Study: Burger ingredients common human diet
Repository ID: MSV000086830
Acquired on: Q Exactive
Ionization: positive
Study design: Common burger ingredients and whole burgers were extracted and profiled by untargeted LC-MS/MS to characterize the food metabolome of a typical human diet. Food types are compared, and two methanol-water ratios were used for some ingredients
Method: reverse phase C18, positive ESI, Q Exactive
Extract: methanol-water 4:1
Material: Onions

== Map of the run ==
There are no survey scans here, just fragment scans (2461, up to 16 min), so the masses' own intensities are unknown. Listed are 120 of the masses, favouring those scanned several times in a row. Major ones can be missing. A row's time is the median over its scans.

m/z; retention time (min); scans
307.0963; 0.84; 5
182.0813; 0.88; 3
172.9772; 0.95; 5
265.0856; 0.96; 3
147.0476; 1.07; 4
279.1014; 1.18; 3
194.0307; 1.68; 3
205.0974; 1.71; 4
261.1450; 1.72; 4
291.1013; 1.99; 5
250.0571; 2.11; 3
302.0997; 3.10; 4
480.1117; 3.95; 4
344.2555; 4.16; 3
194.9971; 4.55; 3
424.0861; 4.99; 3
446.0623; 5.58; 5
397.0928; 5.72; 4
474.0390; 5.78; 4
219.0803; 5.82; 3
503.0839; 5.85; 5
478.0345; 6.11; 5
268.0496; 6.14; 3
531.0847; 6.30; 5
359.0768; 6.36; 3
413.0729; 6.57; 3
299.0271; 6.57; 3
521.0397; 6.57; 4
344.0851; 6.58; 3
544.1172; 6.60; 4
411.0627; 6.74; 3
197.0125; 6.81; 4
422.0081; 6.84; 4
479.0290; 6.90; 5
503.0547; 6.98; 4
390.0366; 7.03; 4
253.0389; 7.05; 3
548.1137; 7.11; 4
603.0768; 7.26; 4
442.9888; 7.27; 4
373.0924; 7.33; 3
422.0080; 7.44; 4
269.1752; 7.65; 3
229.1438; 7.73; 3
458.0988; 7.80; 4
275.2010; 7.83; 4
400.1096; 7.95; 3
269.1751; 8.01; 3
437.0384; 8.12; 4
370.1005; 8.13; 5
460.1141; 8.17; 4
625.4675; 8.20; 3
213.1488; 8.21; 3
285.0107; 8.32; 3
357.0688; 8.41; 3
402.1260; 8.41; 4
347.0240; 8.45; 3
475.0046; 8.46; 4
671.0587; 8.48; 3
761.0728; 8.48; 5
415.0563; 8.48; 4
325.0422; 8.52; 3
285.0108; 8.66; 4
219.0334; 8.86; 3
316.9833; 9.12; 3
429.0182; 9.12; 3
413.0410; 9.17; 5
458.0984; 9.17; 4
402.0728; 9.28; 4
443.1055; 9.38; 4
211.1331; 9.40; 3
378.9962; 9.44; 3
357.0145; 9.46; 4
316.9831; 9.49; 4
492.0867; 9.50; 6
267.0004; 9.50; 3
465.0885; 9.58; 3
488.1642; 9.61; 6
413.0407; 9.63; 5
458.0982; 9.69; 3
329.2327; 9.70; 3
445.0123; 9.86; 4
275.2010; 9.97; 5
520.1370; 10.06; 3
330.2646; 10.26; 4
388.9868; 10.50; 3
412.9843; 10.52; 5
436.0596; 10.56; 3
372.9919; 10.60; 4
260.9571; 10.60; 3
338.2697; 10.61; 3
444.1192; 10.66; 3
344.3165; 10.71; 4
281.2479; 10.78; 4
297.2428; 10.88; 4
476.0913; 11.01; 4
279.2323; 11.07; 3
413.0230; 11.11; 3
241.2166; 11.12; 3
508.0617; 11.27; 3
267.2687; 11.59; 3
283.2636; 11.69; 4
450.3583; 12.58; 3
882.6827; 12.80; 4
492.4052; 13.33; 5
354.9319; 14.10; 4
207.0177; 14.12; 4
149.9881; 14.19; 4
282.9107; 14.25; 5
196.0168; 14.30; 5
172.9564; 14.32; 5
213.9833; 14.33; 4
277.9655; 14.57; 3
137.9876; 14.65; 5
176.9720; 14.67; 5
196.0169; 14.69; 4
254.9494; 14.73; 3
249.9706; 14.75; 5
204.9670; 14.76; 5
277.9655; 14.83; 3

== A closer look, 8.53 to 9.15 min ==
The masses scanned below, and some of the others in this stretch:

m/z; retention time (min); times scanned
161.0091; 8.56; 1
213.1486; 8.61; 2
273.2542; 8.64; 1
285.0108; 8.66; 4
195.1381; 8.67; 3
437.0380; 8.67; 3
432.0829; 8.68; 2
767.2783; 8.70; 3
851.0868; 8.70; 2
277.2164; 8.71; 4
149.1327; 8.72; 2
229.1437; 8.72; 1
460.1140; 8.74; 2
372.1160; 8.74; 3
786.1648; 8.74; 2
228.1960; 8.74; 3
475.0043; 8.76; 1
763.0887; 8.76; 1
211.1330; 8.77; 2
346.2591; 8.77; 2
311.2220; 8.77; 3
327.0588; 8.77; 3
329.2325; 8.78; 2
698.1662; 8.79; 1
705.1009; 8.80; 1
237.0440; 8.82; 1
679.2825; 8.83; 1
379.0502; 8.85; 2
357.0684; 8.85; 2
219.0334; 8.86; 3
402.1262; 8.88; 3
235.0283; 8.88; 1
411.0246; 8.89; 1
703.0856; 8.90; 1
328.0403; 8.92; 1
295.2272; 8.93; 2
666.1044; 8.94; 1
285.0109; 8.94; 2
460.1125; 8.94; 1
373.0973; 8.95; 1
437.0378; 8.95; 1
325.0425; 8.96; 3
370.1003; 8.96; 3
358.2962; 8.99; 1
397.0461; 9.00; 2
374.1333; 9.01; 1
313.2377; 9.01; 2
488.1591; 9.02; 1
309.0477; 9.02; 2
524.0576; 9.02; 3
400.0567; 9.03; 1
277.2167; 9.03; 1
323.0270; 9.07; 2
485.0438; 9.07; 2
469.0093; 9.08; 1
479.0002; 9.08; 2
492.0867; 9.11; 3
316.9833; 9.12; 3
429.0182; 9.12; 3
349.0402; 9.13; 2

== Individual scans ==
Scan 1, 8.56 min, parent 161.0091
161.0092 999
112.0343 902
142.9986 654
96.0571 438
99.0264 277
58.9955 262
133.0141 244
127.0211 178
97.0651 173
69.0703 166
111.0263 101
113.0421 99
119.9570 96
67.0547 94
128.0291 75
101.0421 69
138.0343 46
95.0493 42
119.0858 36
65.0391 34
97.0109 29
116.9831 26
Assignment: Best ion formula, uncertain: C6H9OS2+.
Ranked candidates for C6H8OS2 [M+H]+: 3,6-dimethyldithiine 1-oxide, CC1=CC=C(C)S(=O)S1, p=0.10 | 6-ethenyl-3,6-dihydrodithiine 1-oxide, C=CC1C=CCS[S+]1[O-], p=0.06 | something else, p=0.84
Peak formulas, by exact mass: 58.9955: C2H3S+ | 67.0547: C5H7+ (CH2OS2 lost) | 69.0703: C5H9+ (COS2 lost) | 95.0493: C6H7O+ (H2S2 lost) | 97.0651: C6H9O+ (S2 lost) | 99.0264: C5H7S+ (CH2OS lost) | 101.0421: C5H9S+ (COS lost) | 111.0263: C6H7S+ (H2OS lost) | 113.0421: C6H9S+ (OS lost) | 127.0211: C6H7OS+ (H2S lost) | 133.0141: C5H9S2+ (CO lost) | 142.9986: C6H7S2+ (H2O lost) | 161.0092: precursor

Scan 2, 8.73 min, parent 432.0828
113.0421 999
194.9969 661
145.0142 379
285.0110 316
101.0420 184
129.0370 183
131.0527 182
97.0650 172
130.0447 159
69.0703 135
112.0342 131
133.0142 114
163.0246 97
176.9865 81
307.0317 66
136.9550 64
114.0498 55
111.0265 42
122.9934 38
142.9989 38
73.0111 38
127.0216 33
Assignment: By mass alone: 97.0650 C6H9O+, 69.0703 C5H9+.

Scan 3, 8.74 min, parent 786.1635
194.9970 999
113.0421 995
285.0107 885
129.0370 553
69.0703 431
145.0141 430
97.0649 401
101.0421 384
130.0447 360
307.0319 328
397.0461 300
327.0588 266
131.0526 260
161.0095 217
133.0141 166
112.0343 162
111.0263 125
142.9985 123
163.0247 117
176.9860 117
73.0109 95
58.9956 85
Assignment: By mass alone: 97.0649 C6H9O+, 69.0703 C5H9+.

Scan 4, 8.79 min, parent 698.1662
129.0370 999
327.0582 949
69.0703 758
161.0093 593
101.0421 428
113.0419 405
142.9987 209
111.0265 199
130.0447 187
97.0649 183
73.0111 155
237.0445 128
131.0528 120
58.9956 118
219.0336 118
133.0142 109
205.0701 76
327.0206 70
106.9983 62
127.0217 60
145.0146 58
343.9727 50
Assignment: By mass alone: 97.0649 C6H9O+, 69.0703 C5H9+.

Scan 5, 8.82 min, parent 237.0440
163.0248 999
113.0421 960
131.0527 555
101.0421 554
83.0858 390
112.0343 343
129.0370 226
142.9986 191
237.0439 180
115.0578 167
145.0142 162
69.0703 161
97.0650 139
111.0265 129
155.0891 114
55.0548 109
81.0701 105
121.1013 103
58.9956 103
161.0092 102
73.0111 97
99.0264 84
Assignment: Best ion formula, uncertain: C9H17OS3+.
Peak formulas, by exact mass: 55.0548: C4H7+ | 58.9956: C2H3S+ | 69.0703: C5H9+ | 73.0111: C3H5S+ | 81.0701: C6H9+ | 83.0858: C6H11+ | 97.0650: C6H9O+ | 99.0264: C5H7S+ | 101.0421: C5H9S+ | 111.0265: C6H7S+ | 113.0421: C6H9S+ | 115.0578: C6H11S+ | 121.1013: C9H13+ | 129.0370: C6H9OS+ | 131.0527: C6H11OS+ | 142.9986: C6H7S2+ | 145.0142: C6H9S2+ (C3H8OS lost) | 155.0891: C9H15S+ (H2OS2 lost) | 161.0092: C6H9OS2+ (C3H8S lost) | 163.0248: C6H11OS2+ (C3H6S lost) | 237.0439: precursor

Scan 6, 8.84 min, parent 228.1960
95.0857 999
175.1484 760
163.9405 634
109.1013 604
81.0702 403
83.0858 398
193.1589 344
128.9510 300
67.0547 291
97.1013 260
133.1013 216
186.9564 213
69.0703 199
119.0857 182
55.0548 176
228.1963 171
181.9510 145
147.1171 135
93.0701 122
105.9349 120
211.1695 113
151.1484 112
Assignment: Composition C13H26NO2+; not identified further. Likely class: Fatty Acyls.
Peak formulas, by exact mass: 55.0548: C4H7+ | 67.0547: C5H7+ | 69.0703: C5H9+ | 81.0702: C6H9+ | 83.0858: C6H11+ | 93.0701: C7H9+ | 95.0857: C7H11+ | 97.1013: C7H13+ | 109.1013: C8H13+ | 119.0857: C9H11+ | 133.1013: C10H13+ | 147.1171: C11H15+ | 151.1484: C11H19+ (C2H7NO2 lost) | 175.1484: C13H19+ (2 H2O + NH3 lost) | 193.1589: C13H21O+ (H2O + NH3 lost) | 211.1695: C13H23O2+ (NH3 lost) | 228.1963: precursor

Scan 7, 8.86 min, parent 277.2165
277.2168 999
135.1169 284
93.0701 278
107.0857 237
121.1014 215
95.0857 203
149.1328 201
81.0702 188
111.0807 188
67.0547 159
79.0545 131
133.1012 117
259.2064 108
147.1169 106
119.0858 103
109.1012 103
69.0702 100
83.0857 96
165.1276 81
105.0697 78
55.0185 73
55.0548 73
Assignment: Composition C18H29O2+; not identified further.
Peak formulas, by exact mass: 55.0185: C3H3O+ | 55.0548: C4H7+ | 67.0547: C5H7+ | 69.0702: C5H9+ | 79.0545: C6H7+ | 81.0702: C6H9+ | 83.0857: C6H11+ | 93.0701: C7H9+ | 95.0857: C7H11+ | 105.0697: C8H9+ | 107.0857: C8H11+ | 109.1012: C8H13+ | 111.0807: C7H11O+ | 119.0858: C9H11+ | 121.1014: C9H13+ | 133.1012: C10H13+ | 135.1169: C10H15+ | 147.1169: C11H15+ | 149.1328: C11H17+ | 165.1276: C11H17O+ | 259.2064: C18H27O+ (H2O lost) | 277.2168: precursor

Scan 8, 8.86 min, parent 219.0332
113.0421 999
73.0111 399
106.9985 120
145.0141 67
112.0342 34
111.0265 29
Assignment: Composition C9H15S3+; not identified further.
Ranked candidates for C9H14S3 [M+H]+: 2-[(prop-2-enyldisulfanyl)methyl]-3,4-dihydro-2H-thiopyran, C=CCSSCC1CCC=CS1, p=0.11 | 3-[(prop-2-enyldisulfanyl)methyl]-3,4-dihydro-2H-thiopyran, C=CCSSCC1CC=CSC1, p=0.04 | something else, p=0.85
Peak formulas, by exact mass: 73.0111: C3H5S+ | 106.9985: C3H7S2+ | 113.0421: C6H9S+ | 145.0141: C6H9S2+ (C3H6S lost)

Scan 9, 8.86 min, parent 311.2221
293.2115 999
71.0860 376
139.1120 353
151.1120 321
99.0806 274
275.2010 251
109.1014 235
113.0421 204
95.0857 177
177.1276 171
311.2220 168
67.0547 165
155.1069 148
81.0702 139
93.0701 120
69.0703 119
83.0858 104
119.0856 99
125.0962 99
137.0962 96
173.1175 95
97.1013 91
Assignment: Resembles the [M+H]+ spectrum of FA 18:2;O (m/z 297.2424); the precursor differs by +O -H2. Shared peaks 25, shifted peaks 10. Ion C18H31O4+, neutral C18H30O4. The scaffold is a hypothesis.
Peak formulas, by exact mass: 67.0547: C5H7+ | 69.0703: C5H9+ | 71.0860: C5H11+ | 81.0702: C6H9+ | 83.0858: C6H11+ | 93.0701: C7H9+ | 95.0857: C7H11+ | 97.1013: C7H13+ | 99.0806: C6H11O+ | 109.1014: C8H13+ | 119.0856: C9H11+ | 125.0962: C8H13O+ | 137.0962: C9H13O+ | 151.1120: C10H15O+ | 177.1276: C12H17O+ | 275.2010: C18H27O2+ (2 H2O lost) | 293.2115: C18H29O3+ (H2O lost) | 311.2220: precursor

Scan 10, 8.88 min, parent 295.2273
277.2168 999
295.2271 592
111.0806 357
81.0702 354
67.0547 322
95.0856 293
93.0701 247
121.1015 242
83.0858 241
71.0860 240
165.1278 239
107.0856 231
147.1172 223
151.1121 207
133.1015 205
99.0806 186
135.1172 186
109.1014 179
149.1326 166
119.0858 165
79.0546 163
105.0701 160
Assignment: Composition C18H31O3+; not identified further.
Peak formulas, by exact mass: 67.0547: C5H7+ | 71.0860: C5H11+ | 79.0546: C6H7+ | 81.0702: C6H9+ | 83.0858: C6H11+ | 93.0701: C7H9+ | 95.0856: C7H11+ | 99.0806: C6H11O+ | 105.0701: C8H9+ | 107.0856: C8H11+ | 109.1014: C8H13+ | 111.0806: C7H11O+ | 119.0858: C9H11+ | 121.1015: C9H13+ | 133.1015: C10H13+ | 135.1172: C10H15+ | 147.1172: C11H15+ | 149.1326: C11H17+ | 151.1121: C10H15O+ | 165.1278: C11H17O+ | 277.2168: C18H29O2+ (H2O lost) | 295.2271: precursor

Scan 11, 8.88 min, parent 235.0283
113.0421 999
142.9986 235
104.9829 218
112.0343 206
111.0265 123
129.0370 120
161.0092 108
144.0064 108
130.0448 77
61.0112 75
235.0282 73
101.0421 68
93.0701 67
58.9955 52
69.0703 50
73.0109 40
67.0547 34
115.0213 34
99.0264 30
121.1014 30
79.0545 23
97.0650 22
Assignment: Composition C9H15OS3+; not identified further.
Peak formulas, by exact mass: 58.9955: C2H3S+ | 61.0112: C2H5S+ | 69.0703: C5H9+ | 93.0701: C7H9+ | 101.0421: C5H9S+ | 104.9829: C3H5S2+ | 111.0265: C6H7S+ | 113.0421: C6H9S+ | 129.0370: C6H9OS+ | 142.9986: C6H7S2+ (C3H8OS lost) | 161.0092: C6H9OS2+ (C3H6S lost) | 235.0282: precursor

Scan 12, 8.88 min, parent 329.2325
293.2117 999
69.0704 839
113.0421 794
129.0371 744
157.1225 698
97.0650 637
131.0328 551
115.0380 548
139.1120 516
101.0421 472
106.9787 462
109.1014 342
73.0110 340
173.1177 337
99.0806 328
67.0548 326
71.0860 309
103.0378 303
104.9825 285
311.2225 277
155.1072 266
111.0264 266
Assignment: Composition C18H33O5+; not identified further.
Ranked candidates for C18H32O5 [M+H]+: Gliomasolide E, CCCCCC1CCCC(O)CC(O)CC(O)CC=CC(=O)O1, p=0.15 | CC(CCCCC1OC(=O)C1CO)CC(C)CC(C)CC(=O)O, p=0.05 | something else, p=0.80
Peak formulas, by exact mass: 67.0548: C5H7+ | 69.0704: C5H9+ | 71.0860: C5H11+ | 97.0650: C6H9O+ | 99.0806: C6H11O+ | 104.9825: C2HO5+ | 109.1014: C8H13+ | 139.1120: C9H15O+ | 155.1072: C9H15O2+ | 157.1225: C9H17O2+ | 173.1177: C9H17O3+ | 293.2117: C18H29O3+ (2 H2O lost) | 311.2225: C18H31O4+ (H2O lost)

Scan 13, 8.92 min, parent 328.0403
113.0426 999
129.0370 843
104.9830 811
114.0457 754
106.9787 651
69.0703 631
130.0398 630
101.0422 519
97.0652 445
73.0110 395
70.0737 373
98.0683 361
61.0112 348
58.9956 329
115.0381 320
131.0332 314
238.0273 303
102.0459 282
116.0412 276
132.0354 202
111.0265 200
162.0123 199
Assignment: By mass alone: 130.0398 C7H4N3+, 97.0652 C6H9O+, 69.0703 C5H9+.

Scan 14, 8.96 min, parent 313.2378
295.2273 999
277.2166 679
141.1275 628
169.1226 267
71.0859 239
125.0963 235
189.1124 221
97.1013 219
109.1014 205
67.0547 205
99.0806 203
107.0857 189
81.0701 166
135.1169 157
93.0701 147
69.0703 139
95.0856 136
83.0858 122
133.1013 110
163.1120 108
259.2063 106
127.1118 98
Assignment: Composition C18H33O4+; not identified further.
Peak formulas, by exact mass: 67.0547: C5H7+ | 69.0703: C5H9+ | 71.0859: C5H11+ | 81.0701: C6H9+ | 83.0858: C6H11+ | 93.0701: C7H9+ | 95.0856: C7H11+ | 97.1013: C7H13+ | 99.0806: C6H11O+ | 107.0857: C8H11+ | 109.1014: C8H13+ | 125.0963: C8H13O+ | 127.1118: C8H15O+ | 133.1013: C10H13+ | 135.1169: C10H15+ | 141.1275: C9H17O+ | 163.1120: C11H15O+ | 169.1226: C10H17O2+ | 189.1124: C9H17O4+ | 259.2063: C18H27O+ (3 H2O lost) | 277.2166: C18H29O2+ (2 H2O lost) | 295.2273: C18H31O3+ (H2O lost)

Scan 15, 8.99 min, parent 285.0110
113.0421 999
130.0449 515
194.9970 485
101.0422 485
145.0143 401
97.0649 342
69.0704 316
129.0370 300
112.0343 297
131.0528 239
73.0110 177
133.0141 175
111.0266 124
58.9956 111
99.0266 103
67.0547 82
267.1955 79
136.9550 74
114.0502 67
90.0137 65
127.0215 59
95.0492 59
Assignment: By mass alone: 69.0704 C5H9+, 67.0547 C5H7+.

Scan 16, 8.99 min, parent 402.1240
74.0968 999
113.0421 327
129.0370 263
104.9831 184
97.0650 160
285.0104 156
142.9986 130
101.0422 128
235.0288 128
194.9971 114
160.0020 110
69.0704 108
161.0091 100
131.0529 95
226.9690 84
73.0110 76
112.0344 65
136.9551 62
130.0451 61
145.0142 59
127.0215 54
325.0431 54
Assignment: By mass alone: 97.0650 C6H9O+, 74.0968 C4H12N+, 69.0704 C5H9+.

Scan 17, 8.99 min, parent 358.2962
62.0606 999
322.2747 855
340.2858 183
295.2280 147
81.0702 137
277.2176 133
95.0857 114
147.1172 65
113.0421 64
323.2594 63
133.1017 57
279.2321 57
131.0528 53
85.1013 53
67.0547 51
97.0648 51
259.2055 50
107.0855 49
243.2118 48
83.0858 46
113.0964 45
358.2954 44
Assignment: Composition C20H40NO4+; not identified further. Likely class: Organonitrogen compounds.
Peak formulas, by exact mass: 62.0606: C2H8NO+ | 67.0547: C5H7+ | 81.0702: C6H9+ | 83.0858: C6H11+ | 85.1013: C6H13+ | 95.0857: C7H11+ | 97.0648: C6H9O+ | 107.0855: C8H11+ | 113.0964: C7H13O+ | 133.1017: C10H13+ | 147.1172: C11H15+ | 243.2118: C18H27+ | 259.2055: C18H27O+ | 277.2176: C18H29O2+ | 279.2321: C18H31O2+ | 295.2280: C18H31O3+ | 322.2747: C20H36NO2+ (2 H2O lost) | 323.2594: C20H35O3+ (H2O + NH3 lost) | 340.2858: C20H38NO3+ (H2O lost) | 358.2954: precursor

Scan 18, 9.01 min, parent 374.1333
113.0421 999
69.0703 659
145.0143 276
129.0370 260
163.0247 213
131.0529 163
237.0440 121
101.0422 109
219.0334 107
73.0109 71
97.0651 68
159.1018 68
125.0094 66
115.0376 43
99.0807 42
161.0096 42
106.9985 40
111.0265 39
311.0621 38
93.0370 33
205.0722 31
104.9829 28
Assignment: By mass alone: 159.1018 C8H15O3+, 97.0651 C6H9O+, 69.0703 C5H9+.

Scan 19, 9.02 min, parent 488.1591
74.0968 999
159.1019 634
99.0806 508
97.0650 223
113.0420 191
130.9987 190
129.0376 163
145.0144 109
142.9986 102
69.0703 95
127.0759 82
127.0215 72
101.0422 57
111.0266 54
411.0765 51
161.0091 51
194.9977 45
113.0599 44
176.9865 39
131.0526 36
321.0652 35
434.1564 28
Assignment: By mass alone: 159.1019 C8H15O3+, 127.0759 C7H11O2+, 99.0806 C6H11O+, 97.0650 C6H9O+, 74.0968 C4H12N+, 69.0703 C5H9+.

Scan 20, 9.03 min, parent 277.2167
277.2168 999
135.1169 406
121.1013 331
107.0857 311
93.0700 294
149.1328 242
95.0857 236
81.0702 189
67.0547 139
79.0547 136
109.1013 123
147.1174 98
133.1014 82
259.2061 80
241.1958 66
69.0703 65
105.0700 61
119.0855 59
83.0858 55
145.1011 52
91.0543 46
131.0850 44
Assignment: Composition C18H29O2+; not identified further.
Peak formulas, by exact mass: 67.0547: C5H7+ | 69.0703: C5H9+ | 79.0547: C6H7+ | 81.0702: C6H9+ | 83.0858: C6H11+ | 91.0543: C7H7+ | 93.0700: C7H9+ | 95.0857: C7H11+ | 105.0700: C8H9+ | 107.0857: C8H11+ | 109.1013: C8H13+ | 119.0855: C9H11+ | 121.1013: C9H13+ | 131.0850: C10H11+ | 133.1014: C10H13+ | 135.1169: C10H15+ | 145.1011: C11H13+ | 147.1174: C11H15+ | 149.1328: C11H17+ | 241.1958: C18H25+ (2 H2O lost) | 259.2061: C18H27O+ (H2O lost) | 277.2168: precursor

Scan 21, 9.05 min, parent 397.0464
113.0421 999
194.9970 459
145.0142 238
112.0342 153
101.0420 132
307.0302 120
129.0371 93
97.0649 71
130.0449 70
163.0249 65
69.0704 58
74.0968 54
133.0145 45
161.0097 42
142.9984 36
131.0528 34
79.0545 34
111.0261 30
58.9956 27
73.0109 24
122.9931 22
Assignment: By mass alone: 97.0649 C6H9O+, 74.0968 C4H12N+, 69.0704 C5H9+.

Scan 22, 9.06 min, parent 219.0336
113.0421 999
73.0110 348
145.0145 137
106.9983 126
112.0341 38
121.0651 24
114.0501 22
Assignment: Composition C9H15S3+; not identified further.
Ranked candidates for C9H14S3 [M+H]+: 2-[(prop-2-enyldisulfanyl)methyl]-3,4-dihydro-2H-thiopyran, C=CCSSCC1CCC=CS1, p=0.11 | 3-[(prop-2-enyldisulfanyl)methyl]-3,4-dihydro-2H-thiopyran, C=CCSSCC1CC=CSC1, p=0.04 | something else, p=0.85
Peak formulas, by exact mass: 73.0110: C3H5S+ | 106.9983: C3H7S2+ | 113.0421: C6H9S+ | 145.0145: C6H9S2+ (C3H6S lost)

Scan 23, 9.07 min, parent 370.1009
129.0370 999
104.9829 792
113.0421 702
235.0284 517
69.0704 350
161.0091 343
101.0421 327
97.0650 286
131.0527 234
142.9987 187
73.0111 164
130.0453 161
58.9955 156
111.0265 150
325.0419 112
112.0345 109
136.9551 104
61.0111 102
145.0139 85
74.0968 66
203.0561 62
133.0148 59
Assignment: By mass alone: 145.0139 C5H5O5+, 97.0650 C6H9O+, 74.0968 C4H12N+, 69.0704 C5H9+.

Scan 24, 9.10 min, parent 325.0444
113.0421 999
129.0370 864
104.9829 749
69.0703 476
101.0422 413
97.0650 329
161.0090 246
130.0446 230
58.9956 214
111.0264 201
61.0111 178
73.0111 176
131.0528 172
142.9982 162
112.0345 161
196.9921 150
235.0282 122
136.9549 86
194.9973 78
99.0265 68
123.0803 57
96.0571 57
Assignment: By mass alone: 142.9982 C5H3O5+, 123.0803 C8H11O+, 97.0650 C6H9O+, 69.0703 C5H9+.

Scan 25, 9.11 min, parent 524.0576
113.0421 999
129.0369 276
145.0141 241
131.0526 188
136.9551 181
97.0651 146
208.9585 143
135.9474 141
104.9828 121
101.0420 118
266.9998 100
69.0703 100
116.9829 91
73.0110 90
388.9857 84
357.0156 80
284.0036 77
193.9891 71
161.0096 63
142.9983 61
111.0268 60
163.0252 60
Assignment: By mass alone: 142.9983 C5H3O5+, 97.0651 C6H9O+, 69.0703 C5H9+.

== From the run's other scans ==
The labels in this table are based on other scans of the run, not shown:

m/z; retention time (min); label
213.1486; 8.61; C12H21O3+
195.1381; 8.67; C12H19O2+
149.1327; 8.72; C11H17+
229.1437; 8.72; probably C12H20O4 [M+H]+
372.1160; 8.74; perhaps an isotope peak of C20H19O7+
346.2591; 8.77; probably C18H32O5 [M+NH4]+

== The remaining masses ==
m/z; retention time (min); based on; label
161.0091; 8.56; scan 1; tentatively C6H9OS2+
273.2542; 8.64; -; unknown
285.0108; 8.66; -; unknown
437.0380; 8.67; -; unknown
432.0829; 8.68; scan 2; unknown
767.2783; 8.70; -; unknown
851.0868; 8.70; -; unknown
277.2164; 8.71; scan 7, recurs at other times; C18H29O2+ (perhaps background, or a peak's tail)
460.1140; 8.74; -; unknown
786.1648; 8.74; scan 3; unknown
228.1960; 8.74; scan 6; C13H26NO2+
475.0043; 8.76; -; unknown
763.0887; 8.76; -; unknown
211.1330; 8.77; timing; probably [M+H-H2O]+ of the molecule that gives 229.1437 (C12H20O4)
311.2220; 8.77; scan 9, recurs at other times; probably C18H30O4 [M+H]+ (perhaps background, or a peak's tail)
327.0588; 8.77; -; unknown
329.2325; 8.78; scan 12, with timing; probably [M+H]+ of the molecule that gives 346.2591 (C18H32O5)
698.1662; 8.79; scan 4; unknown
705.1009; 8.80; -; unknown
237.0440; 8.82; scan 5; tentatively C9H17OS3+
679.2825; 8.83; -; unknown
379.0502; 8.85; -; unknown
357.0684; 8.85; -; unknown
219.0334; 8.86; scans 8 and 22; C9H15S3+
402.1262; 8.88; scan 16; unknown
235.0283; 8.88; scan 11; C9H15OS3+
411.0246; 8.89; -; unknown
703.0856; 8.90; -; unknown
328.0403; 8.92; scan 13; unknown
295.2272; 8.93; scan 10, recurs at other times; C18H31O3+ (perhaps background, or a peak's tail)
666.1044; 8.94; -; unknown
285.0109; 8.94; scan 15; unknown
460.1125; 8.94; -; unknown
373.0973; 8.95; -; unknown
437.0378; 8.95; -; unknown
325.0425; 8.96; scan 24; unknown
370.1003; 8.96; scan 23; unknown
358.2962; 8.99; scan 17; C20H40NO4+
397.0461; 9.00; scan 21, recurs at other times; unknown (perhaps background, or a peak's tail)
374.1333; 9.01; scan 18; unknown
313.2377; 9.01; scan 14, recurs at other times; C18H33O4+ (perhaps background, or a peak's tail)
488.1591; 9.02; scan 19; unknown
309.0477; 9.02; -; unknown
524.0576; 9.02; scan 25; unknown
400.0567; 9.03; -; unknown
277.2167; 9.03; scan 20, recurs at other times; C18H29O2+ (perhaps background, or a peak's tail)
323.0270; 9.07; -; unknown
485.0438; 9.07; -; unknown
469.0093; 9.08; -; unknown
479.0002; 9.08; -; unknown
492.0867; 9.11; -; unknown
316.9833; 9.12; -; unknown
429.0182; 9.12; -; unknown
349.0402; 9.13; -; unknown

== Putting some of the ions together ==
- At 8.72 min, 2 masses probably come from one molecule, C12H20O4: 229.1437 [M+H]+ and 211.1330 [M+H-H2O]+.
- At 8.77 min, 2 masses probably come from one molecule, C18H32O5: 346.2591 [M+NH4]+ and 329.2325 [M+H]+.